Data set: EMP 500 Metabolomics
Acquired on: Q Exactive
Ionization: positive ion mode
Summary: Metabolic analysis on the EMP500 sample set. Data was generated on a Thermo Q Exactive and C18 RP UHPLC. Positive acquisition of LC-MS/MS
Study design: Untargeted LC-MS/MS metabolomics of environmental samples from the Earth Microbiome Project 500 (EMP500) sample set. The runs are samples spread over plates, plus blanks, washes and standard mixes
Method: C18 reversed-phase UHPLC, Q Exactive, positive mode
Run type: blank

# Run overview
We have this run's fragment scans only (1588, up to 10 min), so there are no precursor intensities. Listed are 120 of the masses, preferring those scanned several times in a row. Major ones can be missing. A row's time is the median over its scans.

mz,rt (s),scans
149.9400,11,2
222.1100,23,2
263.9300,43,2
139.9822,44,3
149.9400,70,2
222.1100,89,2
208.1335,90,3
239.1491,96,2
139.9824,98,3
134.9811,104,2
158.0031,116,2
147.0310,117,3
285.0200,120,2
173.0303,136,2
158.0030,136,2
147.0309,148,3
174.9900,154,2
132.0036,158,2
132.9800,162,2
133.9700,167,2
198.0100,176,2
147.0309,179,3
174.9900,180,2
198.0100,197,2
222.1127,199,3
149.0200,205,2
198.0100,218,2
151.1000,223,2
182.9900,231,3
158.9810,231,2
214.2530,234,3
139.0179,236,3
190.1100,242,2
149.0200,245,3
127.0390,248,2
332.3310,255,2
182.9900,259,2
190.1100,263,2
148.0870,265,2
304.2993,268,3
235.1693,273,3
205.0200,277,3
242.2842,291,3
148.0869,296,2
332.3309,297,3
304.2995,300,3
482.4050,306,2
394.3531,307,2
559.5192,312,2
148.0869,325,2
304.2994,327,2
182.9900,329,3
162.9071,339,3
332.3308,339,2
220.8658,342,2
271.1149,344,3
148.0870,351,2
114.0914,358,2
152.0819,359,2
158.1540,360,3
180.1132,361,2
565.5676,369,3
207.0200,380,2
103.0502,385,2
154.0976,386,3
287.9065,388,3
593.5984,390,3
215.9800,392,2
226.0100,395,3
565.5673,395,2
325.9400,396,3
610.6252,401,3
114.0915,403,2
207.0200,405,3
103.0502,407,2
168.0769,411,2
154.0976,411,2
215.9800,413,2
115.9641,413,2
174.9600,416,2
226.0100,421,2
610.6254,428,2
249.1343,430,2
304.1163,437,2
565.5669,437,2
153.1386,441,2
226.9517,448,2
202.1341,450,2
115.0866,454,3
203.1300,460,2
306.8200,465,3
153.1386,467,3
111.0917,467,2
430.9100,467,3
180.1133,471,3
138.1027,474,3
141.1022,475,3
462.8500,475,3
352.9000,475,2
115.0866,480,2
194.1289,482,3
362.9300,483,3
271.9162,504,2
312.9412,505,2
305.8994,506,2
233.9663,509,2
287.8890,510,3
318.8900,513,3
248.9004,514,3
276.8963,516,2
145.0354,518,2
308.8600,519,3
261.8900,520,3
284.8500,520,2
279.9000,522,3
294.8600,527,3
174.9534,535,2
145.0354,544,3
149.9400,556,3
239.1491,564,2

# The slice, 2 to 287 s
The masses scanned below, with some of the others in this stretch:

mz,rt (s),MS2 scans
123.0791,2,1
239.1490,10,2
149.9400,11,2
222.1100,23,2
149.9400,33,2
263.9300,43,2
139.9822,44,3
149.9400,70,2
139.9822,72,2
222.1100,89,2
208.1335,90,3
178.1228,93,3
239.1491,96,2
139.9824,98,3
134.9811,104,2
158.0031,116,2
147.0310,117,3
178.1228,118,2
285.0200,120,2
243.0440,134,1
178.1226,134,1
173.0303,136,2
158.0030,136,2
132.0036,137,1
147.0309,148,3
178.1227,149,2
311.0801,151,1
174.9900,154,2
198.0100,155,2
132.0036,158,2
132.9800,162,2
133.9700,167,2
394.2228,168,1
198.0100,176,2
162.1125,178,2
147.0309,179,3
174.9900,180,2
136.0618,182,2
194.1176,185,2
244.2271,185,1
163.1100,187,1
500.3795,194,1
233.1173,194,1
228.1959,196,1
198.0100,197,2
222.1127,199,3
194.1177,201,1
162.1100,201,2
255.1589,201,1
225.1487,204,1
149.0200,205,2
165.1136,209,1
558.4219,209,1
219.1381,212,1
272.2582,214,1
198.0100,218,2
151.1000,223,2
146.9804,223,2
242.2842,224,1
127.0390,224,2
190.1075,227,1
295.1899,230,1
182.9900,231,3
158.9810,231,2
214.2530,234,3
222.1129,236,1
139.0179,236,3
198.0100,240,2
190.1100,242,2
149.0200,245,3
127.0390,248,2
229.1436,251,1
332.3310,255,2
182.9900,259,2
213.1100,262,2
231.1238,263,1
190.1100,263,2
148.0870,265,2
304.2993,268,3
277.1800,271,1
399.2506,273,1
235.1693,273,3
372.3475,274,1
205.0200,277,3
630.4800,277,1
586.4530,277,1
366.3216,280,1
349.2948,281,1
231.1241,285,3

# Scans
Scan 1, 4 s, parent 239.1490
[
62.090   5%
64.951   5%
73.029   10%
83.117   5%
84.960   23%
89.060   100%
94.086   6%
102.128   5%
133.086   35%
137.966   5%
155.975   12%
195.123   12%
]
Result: C10H23O6+; most likely C10H22O6 as [M+H]+. No structure assigned.
Peak assignments: m/z 73.029 C3H5O2+; m/z 89.060 C4H9O2+; m/z 133.086 C6H13O3+; m/z 195.123 C8H19O5+

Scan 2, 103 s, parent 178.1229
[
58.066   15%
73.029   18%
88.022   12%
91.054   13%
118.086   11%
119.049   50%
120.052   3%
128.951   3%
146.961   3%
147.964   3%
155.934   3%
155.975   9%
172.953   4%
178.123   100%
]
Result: Composition C11H16NO+; not identified further.
Structure candidates for C11H16NO [M]+, most likely first: trimethyl(phenacyl)azanium, C[N+](C)(C)CC(=O)c1ccccc1, p=0.40; (2-formylphenyl)methyl-trimethylazanium, C[N+](C)(C)Cc1ccccc1C=O, p=0.14; (3-formylphenyl)methyl-trimethylazanium, C[N+](C)(C)Cc1cccc(C=O)c1, p=0.10; (4-formylphenyl)methyl-trimethylazanium, C[N+](C)(C)Cc1ccc(C=O)cc1, p=0.03; other, p=0.33
Peak assignments: m/z 58.066 C3H8N+; m/z 91.054 C7H7+; m/z 119.049 C8H7O+; m/z 178.123 C11H16NO+ (precursor)

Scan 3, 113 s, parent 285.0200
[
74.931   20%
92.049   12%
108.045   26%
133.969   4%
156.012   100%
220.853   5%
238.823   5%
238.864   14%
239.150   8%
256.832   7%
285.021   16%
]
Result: Sulfachloropyridazine, Nc1ccc(S(=O)(=O)Nc2ccc(Cl)nn2)cc1 or a close isomer (C10H9ClN4O2S, [M+H]+). Likely class: Benzene and substituted derivatives.
Structure candidates for C10H9ClN4O2S [M+H]+, most likely first: Sulfachloropyridazine, Nc1ccc(S(=O)(=O)Nc2ccc(Cl)nn2)cc1, p=0.44; Sulfaclozine, Nc1ccc(S(=O)(=O)Nc2cncc(Cl)n2)cc1, p=0.34; sulfachlorpyrazine, Nc1ccc(S(=O)(=O)Nc2cnc(Cl)cn2)cc1, p=0.06; 4-amino-N-(3-chloropyrazin-2-yl)benzenesulfonamide, Nc1ccc(S(=O)(=O)Nc2nccnc2Cl)cc1, p=0.04; other, p=0.12
Peak assignments: m/z 92.049 C6H6N+; m/z 108.045 C6H6NO+; m/z 156.012 C6H6NO2S+; m/z 285.021 C10H10ClN4O2S+ (precursor)

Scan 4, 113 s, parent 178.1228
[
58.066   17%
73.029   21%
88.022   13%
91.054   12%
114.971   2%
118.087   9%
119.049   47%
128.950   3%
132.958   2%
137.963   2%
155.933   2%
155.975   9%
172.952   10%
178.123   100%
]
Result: Composition C11H16NO+; not identified further.
Structure candidates for C11H16NO [M]+, most likely first: trimethyl(phenacyl)azanium, C[N+](C)(C)CC(=O)c1ccccc1, p=0.22; (2-formylphenyl)methyl-trimethylazanium, C[N+](C)(C)Cc1ccccc1C=O, p=0.14; (3-formylphenyl)methyl-trimethylazanium, C[N+](C)(C)Cc1cccc(C=O)c1, p=0.10; (4-formylphenyl)methyl-trimethylazanium, C[N+](C)(C)Cc1ccc(C=O)cc1, p=0.03; other, p=0.51
Peak assignments: m/z 58.066 C3H8N+; m/z 91.054 C7H7+; m/z 119.049 C8H7O+; m/z 178.123 C11H16NO+ (precursor)

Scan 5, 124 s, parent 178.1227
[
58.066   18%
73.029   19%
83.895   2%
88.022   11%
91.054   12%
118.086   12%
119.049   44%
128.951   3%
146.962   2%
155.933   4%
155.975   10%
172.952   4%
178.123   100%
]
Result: Composition C11H16NO+; not identified further.
Structure candidates for C11H16NO [M]+, most likely first: trimethyl(phenacyl)azanium, C[N+](C)(C)CC(=O)c1ccccc1, p=0.40; (2-formylphenyl)methyl-trimethylazanium, C[N+](C)(C)Cc1ccccc1C=O, p=0.14; (3-formylphenyl)methyl-trimethylazanium, C[N+](C)(C)Cc1cccc(C=O)c1, p=0.10; (4-formylphenyl)methyl-trimethylazanium, C[N+](C)(C)Cc1ccc(C=O)cc1, p=0.03; other, p=0.33
Peak assignments: m/z 58.066 C3H8N+; m/z 91.054 C7H7+; m/z 119.049 C8H7O+; m/z 178.123 C11H16NO+ (precursor)

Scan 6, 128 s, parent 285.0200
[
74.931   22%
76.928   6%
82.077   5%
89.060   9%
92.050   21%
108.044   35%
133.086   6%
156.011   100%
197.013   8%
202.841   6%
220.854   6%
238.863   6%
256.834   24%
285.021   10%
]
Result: Sulfachloropyridazine, Nc1ccc(S(=O)(=O)Nc2ccc(Cl)nn2)cc1 or a close isomer (C10H9ClN4O2S, [M+H]+).
Structure candidates for C10H9ClN4O2S [M+H]+, most likely first: Sulfachloropyridazine, Nc1ccc(S(=O)(=O)Nc2ccc(Cl)nn2)cc1, p=0.44; Sulfaclozine, Nc1ccc(S(=O)(=O)Nc2cncc(Cl)n2)cc1, p=0.30; sulfachlorpyrazine, Nc1ccc(S(=O)(=O)Nc2cnc(Cl)cn2)cc1, p=0.07; other, p=0.19
Peak assignments: m/z 92.050 C6H6N+; m/z 108.044 C6H6NO+; m/z 156.011 C6H6NO2S+; m/z 197.013 C6H5N4O2S+; m/z 285.021 C10H10ClN4O2S+ (precursor)

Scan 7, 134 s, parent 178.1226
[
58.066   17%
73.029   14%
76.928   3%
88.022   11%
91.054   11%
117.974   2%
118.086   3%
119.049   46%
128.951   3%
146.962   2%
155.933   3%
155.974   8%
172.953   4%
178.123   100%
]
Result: Composition C11H16NO+; not identified further.
Structure candidates for C11H16NO [M]+, most likely first: trimethyl(phenacyl)azanium, C[N+](C)(C)CC(=O)c1ccccc1, p=0.40; (2-formylphenyl)methyl-trimethylazanium, C[N+](C)(C)Cc1ccccc1C=O, p=0.14; (3-formylphenyl)methyl-trimethylazanium, C[N+](C)(C)Cc1cccc(C=O)c1, p=0.10; (4-formylphenyl)methyl-trimethylazanium, C[N+](C)(C)Cc1ccc(C=O)cc1, p=0.03; other, p=0.33
Peak assignments: m/z 58.066 C3H8N+; m/z 91.054 C7H7+; m/z 119.049 C8H7O+; m/z 178.123 C11H16NO+ (precursor)

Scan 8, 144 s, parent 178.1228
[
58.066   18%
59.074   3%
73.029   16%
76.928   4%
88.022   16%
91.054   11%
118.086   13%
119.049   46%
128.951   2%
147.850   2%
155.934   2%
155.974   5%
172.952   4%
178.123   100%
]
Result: Composition C11H16NO+; not identified further.
Structure candidates for C11H16NO [M]+, most likely first: trimethyl(phenacyl)azanium, C[N+](C)(C)CC(=O)c1ccccc1, p=0.40; (2-formylphenyl)methyl-trimethylazanium, C[N+](C)(C)Cc1ccccc1C=O, p=0.14; (3-formylphenyl)methyl-trimethylazanium, C[N+](C)(C)Cc1cccc(C=O)c1, p=0.10; (4-formylphenyl)methyl-trimethylazanium, C[N+](C)(C)Cc1ccc(C=O)cc1, p=0.03; other, p=0.33
Peak assignments: m/z 58.066 C3H8N+; m/z 91.054 C7H7+; m/z 119.049 C8H7O+; m/z 178.123 C11H16NO+ (precursor)

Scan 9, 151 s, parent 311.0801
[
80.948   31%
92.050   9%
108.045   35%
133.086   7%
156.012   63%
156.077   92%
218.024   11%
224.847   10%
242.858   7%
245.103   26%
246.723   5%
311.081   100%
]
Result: Putatively Sulfadimethoxine (C12H14N4O4S, [M+H]+): COc1cc(NS(=O)(=O)c2ccc(N)cc2)nc(OC)n1 A positional isomer or stereoisomer could give the same spectrum.
Peak assignments: m/z 108.045 C6H6NO+; m/z 156.012 C6H6NO2S+; m/z 156.077 C6H10N3O2+; m/z 218.024 C6H8N3O4S+; m/z 245.103 C12H13N4O2+; m/z 311.081 C12H15N4O4S+ (precursor)

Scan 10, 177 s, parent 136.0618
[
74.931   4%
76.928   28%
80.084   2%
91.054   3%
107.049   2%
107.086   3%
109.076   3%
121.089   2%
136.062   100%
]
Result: Best ion formula, uncertain: C5H6N5+. This scan alone may not settle the call.

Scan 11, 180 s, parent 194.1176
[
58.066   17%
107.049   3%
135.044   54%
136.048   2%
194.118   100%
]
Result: C11H16NO2+; most likely C11H16NO2 as [M]+. No structure assigned.
Structure candidates for C11H16NO2 [M]+, most likely first: (4-carboxyphenyl)methyl-trimethylazanium, C[N+](C)(C)Cc1ccc(C(=O)O)cc1, p=0.57; (3-carboxyphenyl)methyl-trimethylazanium, C[N+](C)(C)Cc1cccc(C(=O)O)c1, p=0.06; other, p=0.37
Peak assignments: m/z 58.066 C3H8N+; m/z 107.049 C7H7O+; m/z 135.044 C8H7O2+; m/z 194.118 C11H16NO2+ (precursor)

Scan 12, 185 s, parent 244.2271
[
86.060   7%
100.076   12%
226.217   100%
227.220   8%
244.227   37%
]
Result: C14H30NO2+; most likely C14H29NO2 as [M+H]+. No structure assigned.
Peak assignments: m/z 86.060 C4H8NO+; m/z 100.076 C5H10NO+; m/z 226.217 C14H28NO+; m/z 244.227 C14H30NO2+ (precursor)

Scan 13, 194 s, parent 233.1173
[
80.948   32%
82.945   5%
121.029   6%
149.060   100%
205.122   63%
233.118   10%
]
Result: Composition C14H17O3+; not identified further. Likely class: Organooxygen compounds.
Peak assignments: m/z 121.029 C7H5O2+; m/z 149.060 C9H9O2+; m/z 205.122 C13H17O2+; m/z 233.118 C14H17O3+ (precursor)

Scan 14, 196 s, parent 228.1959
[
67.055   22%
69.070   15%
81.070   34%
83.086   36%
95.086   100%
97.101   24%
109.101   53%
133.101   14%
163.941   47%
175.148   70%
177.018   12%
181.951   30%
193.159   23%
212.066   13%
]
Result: Composition C13H26NO2+; not identified further.
Peak assignments: m/z 67.055 C5H7+; m/z 69.070 C5H9+; m/z 81.070 C6H9+; m/z 83.086 C6H11+; m/z 95.086 C7H11+; m/z 97.101 C7H13+; m/z 109.101 C8H13+; m/z 133.101 C10H13+; m/z 175.148 C13H19+; m/z 193.159 C13H21O+

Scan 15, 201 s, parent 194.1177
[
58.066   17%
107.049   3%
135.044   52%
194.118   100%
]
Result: C11H16NO2+; most likely C11H16NO2 as [M]+. No structure assigned.
Structure candidates for C11H16NO2 [M]+, most likely first: (4-carboxyphenyl)methyl-trimethylazanium, C[N+](C)(C)Cc1ccc(C(=O)O)cc1, p=0.57; (3-carboxyphenyl)methyl-trimethylazanium, C[N+](C)(C)Cc1cccc(C(=O)O)c1, p=0.06; other, p=0.37
Peak assignments: m/z 58.066 C3H8N+; m/z 107.049 C7H7O+; m/z 135.044 C8H7O2+; m/z 194.118 C11H16NO2+ (precursor)

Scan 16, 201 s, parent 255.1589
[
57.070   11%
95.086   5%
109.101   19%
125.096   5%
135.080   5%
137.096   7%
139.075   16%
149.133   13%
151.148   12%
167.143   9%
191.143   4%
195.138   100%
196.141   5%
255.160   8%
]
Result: Composition C14H23O4+; not identified further.
Peak assignments: m/z 57.070 C4H9+; m/z 95.086 C7H11+; m/z 109.101 C8H13+; m/z 125.096 C8H13O+; m/z 135.080 C9H11O+; m/z 137.096 C9H13O+; m/z 139.075 C8H11O2+; m/z 149.133 C11H17+; m/z 151.148 C11H19+; m/z 167.143 C11H19O+; m/z 191.143 C13H19O+; m/z 195.138 C12H19O2+; m/z 255.160 C14H23O4+ (precursor)

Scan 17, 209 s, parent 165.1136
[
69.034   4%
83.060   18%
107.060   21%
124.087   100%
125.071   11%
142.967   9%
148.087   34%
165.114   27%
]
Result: Composition C8H13N4+; not identified further.
Peak assignments: m/z 83.060 C4H7N2+; m/z 107.060 C6H7N2+; m/z 124.087 C6H10N3+; m/z 148.087 C8H10N3+; m/z 165.114 C8H13N4+ (precursor)

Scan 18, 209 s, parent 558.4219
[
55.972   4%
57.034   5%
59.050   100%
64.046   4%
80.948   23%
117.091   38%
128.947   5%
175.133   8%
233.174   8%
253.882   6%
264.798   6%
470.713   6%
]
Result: Best structure, with high confidence: PPG (9), CC(O)COC(C)COC(C)COC(C)COC(C)COC(C)COC(C)COC(C)COC(C)CO (C27H56O10, [M+NH4]+).
Structure candidates for C27H56O10 [M+NH4]+, most likely first: PPG (9), CC(O)COC(C)COC(C)COC(C)COC(C)COC(C)COC(C)COC(C)COC(C)CO, p=0.94; other, p=0.06
Peak assignments: m/z 57.034 C3H5O+; m/z 59.050 C3H7O+; m/z 117.091 C6H13O2+; m/z 175.133 C9H19O3+; m/z 233.174 C12H25O4+

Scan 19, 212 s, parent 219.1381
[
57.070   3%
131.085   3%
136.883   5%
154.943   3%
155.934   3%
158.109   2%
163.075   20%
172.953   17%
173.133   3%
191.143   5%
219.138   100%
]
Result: Composition C14H19O2+; not identified further.
Peak assignments: m/z 57.070 C4H9+; m/z 131.085 C10H11+; m/z 158.109 C12H14+•; m/z 163.075 C10H11O2+; m/z 173.133 C13H17+; m/z 191.143 C13H19O+; m/z 219.138 C14H19O2+ (precursor)

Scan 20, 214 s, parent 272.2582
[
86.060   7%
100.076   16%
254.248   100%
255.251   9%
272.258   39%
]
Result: C16H34NO2+; most likely C16H33NO2 as [M+H]+. No structure assigned.
Structure candidates for C16H33NO2 [M+H]+, most likely first: CCCCCCCCCCCCN1CCOC(O)C1 (in silico), p=0.11; other, p=0.89
Peak assignments: m/z 86.060 C4H8NO+; m/z 100.076 C5H10NO+; m/z 254.248 C16H32NO+; m/z 272.258 C16H34NO2+ (precursor)

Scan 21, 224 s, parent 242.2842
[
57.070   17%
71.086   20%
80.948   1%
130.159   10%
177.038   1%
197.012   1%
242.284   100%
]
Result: Composition C16H36N+; not identified further. Likely class: Organonitrogen compounds.
Peak assignments: m/z 57.070 C4H9+; m/z 71.086 C5H11+; m/z 130.159 C8H20N+; m/z 242.284 C16H36N+ (precursor)

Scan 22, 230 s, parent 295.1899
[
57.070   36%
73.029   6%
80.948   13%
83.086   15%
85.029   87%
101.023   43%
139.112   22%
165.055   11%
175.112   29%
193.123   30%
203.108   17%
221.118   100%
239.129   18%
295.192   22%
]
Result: C17H27O4+; most likely C17H26O4 as [M+H]+. No structure assigned.
Peak assignments: m/z 57.070 C4H9+; m/z 73.029 C3H5O2+; m/z 83.086 C6H11+; m/z 85.029 C4H5O2+; m/z 101.023 C4H5O3+; m/z 139.112 C9H15O+; m/z 165.055 C9H9O3+; m/z 175.112 C12H15O+; m/z 193.123 C12H17O2+; m/z 221.118 C13H17O3+; m/z 239.129 C13H19O4+; m/z 295.192 C17H27O4+ (precursor)

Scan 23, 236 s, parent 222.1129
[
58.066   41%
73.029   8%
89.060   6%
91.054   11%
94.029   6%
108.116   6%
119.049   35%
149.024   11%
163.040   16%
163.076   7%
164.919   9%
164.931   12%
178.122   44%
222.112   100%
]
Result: Composition C12H16NO3+; not identified further.
Structure candidates for C12H16NO3 [M]+, most likely first: C[N+](C)(C)CC(=O)c1ccc(C(=O)O)cc1 (in silico), p=0.09; C[N+](C)(C)C(C(=O)O)C(=O)c1ccccc1 (in silico), p=0.07; other, p=0.84
Peak assignments: m/z 58.066 C3H8N+; m/z 73.029 C3H5O2+; m/z 91.054 C7H7+; m/z 94.029 C5H4NO+; m/z 119.049 C8H7O+; m/z 149.024 C8H5O3+; m/z 163.040 C9H7O3+; m/z 163.076 C10H11O2+; m/z 178.122 C11H16NO+; m/z 222.112 C12H16NO3+ (precursor)

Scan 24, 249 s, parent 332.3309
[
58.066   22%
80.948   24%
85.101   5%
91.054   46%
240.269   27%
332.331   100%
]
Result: Benzyl-dimethyl-tetradecylammonium, CCCCCCCCCCCCCC[N+](C)(C)Cc1ccccc1 or a close isomer (C23H42N, [M]+). Likely class: Benzene and substituted derivatives.
Peak assignments: m/z 58.066 C3H8N+; m/z 85.101 C6H13+; m/z 91.054 C7H7+; m/z 240.269 C16H34N+; m/z 332.331 C23H42N+ (precursor)

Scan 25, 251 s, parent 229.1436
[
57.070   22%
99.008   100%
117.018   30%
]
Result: C12H21O4+; most likely C12H20O4 as [M+H]+. No structure assigned. Likely class: Fatty Acyls.
Peak assignments: m/z 57.070 C4H9+; m/z 99.008 C4H3O3+; m/z 117.018 C4H5O4+

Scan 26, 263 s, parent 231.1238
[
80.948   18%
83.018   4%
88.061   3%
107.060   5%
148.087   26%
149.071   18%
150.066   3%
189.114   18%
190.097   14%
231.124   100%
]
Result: Composition C12H15N4O+; not identified further.
Peak assignments: m/z 107.060 C6H7N2+; m/z 148.087 C8H10N3+; m/z 149.071 C8H9N2O+; m/z 150.066 C7H8N3O+; m/z 189.114 C10H13N4+; m/z 190.097 C10H12N3O+; m/z 231.124 C12H15N4O+ (precursor)

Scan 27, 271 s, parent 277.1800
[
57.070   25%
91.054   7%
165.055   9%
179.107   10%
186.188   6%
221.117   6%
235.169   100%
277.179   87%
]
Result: Composition C17H25O3+; not identified further.
Peak assignments: m/z 57.070 C4H9+; m/z 91.054 C7H7+; m/z 165.055 C9H9O3+; m/z 179.107 C11H15O2+; m/z 221.117 C13H17O3+; m/z 235.169 C15H23O2+; m/z 277.179 C17H25O3+ (precursor)

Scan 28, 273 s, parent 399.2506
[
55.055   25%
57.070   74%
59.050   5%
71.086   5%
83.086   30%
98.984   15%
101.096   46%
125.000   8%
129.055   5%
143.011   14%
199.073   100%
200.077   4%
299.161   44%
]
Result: Best structure, with high confidence: Tri(butoxyethyl)phosphate, CCCCOCCOP(=O)(OCCOCCCC)OCCOCCCC (C18H39O7P, [M+H]+). Likely class: Organic phosphoric acids and derivatives.
Structure candidates for C18H39O7P [M+H]+, most likely first: Tri(butoxyethyl)phosphate, CCCCOCCOP(=O)(OCCOCCCC)OCCOCCCC, p=0.97; other, p=0.03
Peak assignments: m/z 55.055 C4H7+; m/z 57.070 C4H9+; m/z 59.050 C3H7O+; m/z 71.086 C5H11+; m/z 83.086 C6H11+; m/z 98.984 H4O4P+; m/z 101.096 C6H13O+; m/z 125.000 C2H6O4P+; m/z 129.055 C6H9O3+; m/z 143.011 C2H8O5P+; m/z 199.073 C6H16O5P+; m/z 299.161 C12H28O6P+

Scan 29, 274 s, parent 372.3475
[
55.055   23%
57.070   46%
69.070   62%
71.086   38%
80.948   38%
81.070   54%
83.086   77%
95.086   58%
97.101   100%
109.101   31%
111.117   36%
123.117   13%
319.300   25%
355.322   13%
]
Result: Composition C22H46NO3+; not identified further.
Peak assignments: m/z 55.055 C4H7+; m/z 57.070 C4H9+; m/z 69.070 C5H9+; m/z 71.086 C5H11+; m/z 81.070 C6H9+; m/z 83.086 C6H11+; m/z 95.086 C7H11+; m/z 97.101 C7H13+; m/z 109.101 C8H13+; m/z 111.117 C8H15+; m/z 123.117 C9H15+; m/z 319.300 C22H39O+; m/z 355.322 C22H43O3+

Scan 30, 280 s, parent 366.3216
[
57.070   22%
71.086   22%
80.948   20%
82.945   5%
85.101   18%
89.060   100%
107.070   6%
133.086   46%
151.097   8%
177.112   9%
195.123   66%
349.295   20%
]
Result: C19H44NO5+; most likely C19H40O5 as [M+NH4]+. No structure assigned. Likely class: Organooxygen compounds.
Structure candidates for C19H40O5 [M+NH4]+, most likely first: 2-[2-[2-(2-undecoxyethoxy)ethoxy]ethoxy]ethanol, CCCCCCCCCCCOCCOCCOCCOCCO, p=0.49; other, p=0.51
Peak assignments: m/z 57.070 C4H9+; m/z 71.086 C5H11+; m/z 85.101 C6H13+; m/z 107.070 C4H11O3+; m/z 151.097 C6H15O4+; m/z 195.123 C8H19O5+; m/z 349.295 C19H41O5+

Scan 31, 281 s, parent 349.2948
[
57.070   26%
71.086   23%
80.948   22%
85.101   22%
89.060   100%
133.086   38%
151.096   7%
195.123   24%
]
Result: Elutes with scan 30, and the two masses fit one molecule, C19H40O5, as [M+NH4]+ there and [M+H]+ here. [M+H]+ of C19H40O5; probably 2-[2-[2-(2-undecoxyethoxy)ethoxy]ethoxy]ethanol, CCCCCCCCCCCOCCOCCOCCOCCO or a near isomer. Likely class: Organooxygen compounds.
Peak assignments: m/z 57.070 C4H9+; m/z 71.086 C5H11+; m/z 85.101 C6H13+; m/z 151.096 C6H15O4+; m/z 195.123 C8H19O5+

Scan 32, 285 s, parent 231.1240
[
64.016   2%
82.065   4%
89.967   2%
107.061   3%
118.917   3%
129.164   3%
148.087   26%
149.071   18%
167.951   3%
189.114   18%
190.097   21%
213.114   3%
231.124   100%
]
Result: Composition C12H15N4O+; not identified further.
Peak assignments: m/z 82.065 C5H8N+; m/z 107.061 C6H7N2+; m/z 148.087 C8H10N3+; m/z 149.071 C8H9N2O+; m/z 189.114 C10H13N4+; m/z 190.097 C10H12N3O+; m/z 213.114 C12H13N4+; m/z 231.124 C12H15N4O+ (precursor)

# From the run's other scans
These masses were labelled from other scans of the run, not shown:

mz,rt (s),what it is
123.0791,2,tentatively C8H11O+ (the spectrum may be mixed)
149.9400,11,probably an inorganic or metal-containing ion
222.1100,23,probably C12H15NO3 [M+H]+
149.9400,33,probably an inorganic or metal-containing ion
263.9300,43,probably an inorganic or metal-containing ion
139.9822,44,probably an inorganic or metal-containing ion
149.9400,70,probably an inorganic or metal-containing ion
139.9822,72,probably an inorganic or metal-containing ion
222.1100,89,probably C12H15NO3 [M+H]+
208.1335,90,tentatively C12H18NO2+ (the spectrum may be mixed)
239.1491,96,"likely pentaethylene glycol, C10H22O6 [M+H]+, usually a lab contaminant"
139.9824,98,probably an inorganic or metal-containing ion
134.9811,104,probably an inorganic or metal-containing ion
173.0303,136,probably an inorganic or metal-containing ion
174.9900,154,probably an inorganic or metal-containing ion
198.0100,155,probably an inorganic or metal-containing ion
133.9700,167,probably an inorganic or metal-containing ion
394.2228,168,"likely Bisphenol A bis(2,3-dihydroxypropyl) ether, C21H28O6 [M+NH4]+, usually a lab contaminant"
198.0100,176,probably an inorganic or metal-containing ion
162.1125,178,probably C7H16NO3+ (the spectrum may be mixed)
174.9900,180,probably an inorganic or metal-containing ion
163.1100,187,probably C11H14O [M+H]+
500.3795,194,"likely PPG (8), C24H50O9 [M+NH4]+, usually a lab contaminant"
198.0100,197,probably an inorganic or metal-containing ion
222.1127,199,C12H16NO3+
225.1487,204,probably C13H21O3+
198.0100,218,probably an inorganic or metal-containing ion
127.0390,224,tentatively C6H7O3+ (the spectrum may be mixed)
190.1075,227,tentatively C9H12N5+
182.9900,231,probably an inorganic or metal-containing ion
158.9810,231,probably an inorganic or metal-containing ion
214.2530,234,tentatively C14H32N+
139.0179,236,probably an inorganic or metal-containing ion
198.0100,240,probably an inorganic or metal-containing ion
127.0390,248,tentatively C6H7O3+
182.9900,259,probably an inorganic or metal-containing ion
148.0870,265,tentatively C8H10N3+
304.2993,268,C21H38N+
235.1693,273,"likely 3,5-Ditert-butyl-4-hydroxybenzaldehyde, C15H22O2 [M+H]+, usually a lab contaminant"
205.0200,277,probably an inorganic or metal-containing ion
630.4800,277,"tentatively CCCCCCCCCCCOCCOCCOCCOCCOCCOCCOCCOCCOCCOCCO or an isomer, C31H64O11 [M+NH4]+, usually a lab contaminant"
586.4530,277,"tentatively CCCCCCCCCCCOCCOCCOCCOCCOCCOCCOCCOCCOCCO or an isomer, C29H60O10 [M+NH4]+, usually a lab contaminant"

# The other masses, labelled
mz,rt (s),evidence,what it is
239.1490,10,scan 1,probably C10H22O6 [M+H]+
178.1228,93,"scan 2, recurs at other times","C11H16NO+ (perhaps background, or a peak's tail)"
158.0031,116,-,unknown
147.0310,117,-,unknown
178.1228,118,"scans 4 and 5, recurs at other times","C11H16NO+ (perhaps background, or a peak's tail)"
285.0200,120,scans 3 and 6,"Sulfachloropyridazine or an isomer, C10H9ClN4O2S [M+H]+, often an added standard"
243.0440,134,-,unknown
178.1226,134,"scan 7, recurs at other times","C11H16NO+ (perhaps background, or a peak's tail)"
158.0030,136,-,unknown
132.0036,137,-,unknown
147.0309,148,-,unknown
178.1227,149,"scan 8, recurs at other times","C11H16NO+ (perhaps background, or a peak's tail)"
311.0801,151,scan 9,"putatively Sulfadimethoxine, C12H14N4O4S [M+H]+, often an added standard"
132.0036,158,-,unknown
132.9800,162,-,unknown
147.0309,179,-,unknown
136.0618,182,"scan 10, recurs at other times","tentatively C5H6N5+ (perhaps background, or a peak's tail)"
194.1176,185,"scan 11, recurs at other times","probably C11H16NO2 [M]+ (perhaps background, or a peak's tail)"
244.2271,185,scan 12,probably C14H29NO2 [M+H]+
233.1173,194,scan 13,C14H17O3+
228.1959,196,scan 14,C13H26NO2+
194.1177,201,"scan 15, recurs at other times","probably C11H16NO2 [M]+ (perhaps background, or a peak's tail)"
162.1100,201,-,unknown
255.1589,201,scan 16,C14H23O4+
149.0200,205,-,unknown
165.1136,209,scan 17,C8H13N4+
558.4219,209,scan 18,"PPG (9), C27H56O10 [M+NH4]+, usually a lab contaminant"
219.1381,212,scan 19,C14H19O2+
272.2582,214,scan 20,probably C16H33NO2 [M+H]+
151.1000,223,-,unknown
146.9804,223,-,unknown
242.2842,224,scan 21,C16H36N+
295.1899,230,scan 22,probably C17H26O4 [M+H]+
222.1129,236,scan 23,C12H16NO3+
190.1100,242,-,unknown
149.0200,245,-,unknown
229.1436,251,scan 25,probably C12H20O4 [M+H]+
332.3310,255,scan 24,"Benzyl-dimethyl-tetradecylammonium or an isomer, C23H42N [M]+, usually a lab contaminant"
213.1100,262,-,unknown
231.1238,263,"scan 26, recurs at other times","C12H15N4O+ (perhaps background, or a peak's tail)"
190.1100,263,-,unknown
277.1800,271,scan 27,C17H25O3+
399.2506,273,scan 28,"Tri(butoxyethyl)phosphate, C18H39O7P [M+H]+, usually a lab contaminant"
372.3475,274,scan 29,C22H46NO3+
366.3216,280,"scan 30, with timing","probably [M+NH4]+ of the molecule that gives 349.2948 (C19H40O5), usually a lab contaminant"
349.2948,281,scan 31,"likely 2-[2-[2-(2-undecoxyethoxy)ethoxy]ethoxy]ethanol or an isomer, C19H40O5 [M+H]+, usually a lab contaminant"
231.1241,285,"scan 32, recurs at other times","C12H15N4O+ (perhaps background, or a peak's tail)"

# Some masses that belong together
- At 281 s, 2 masses probably come from one molecule, likely 2-[2-[2-(2-undecoxyethoxy)ethoxy]ethoxy]ethanol or an isomer (C19H40O5), usually a lab contaminant: 349.2948 [M+H]+ and 366.3216 [M+NH4]+.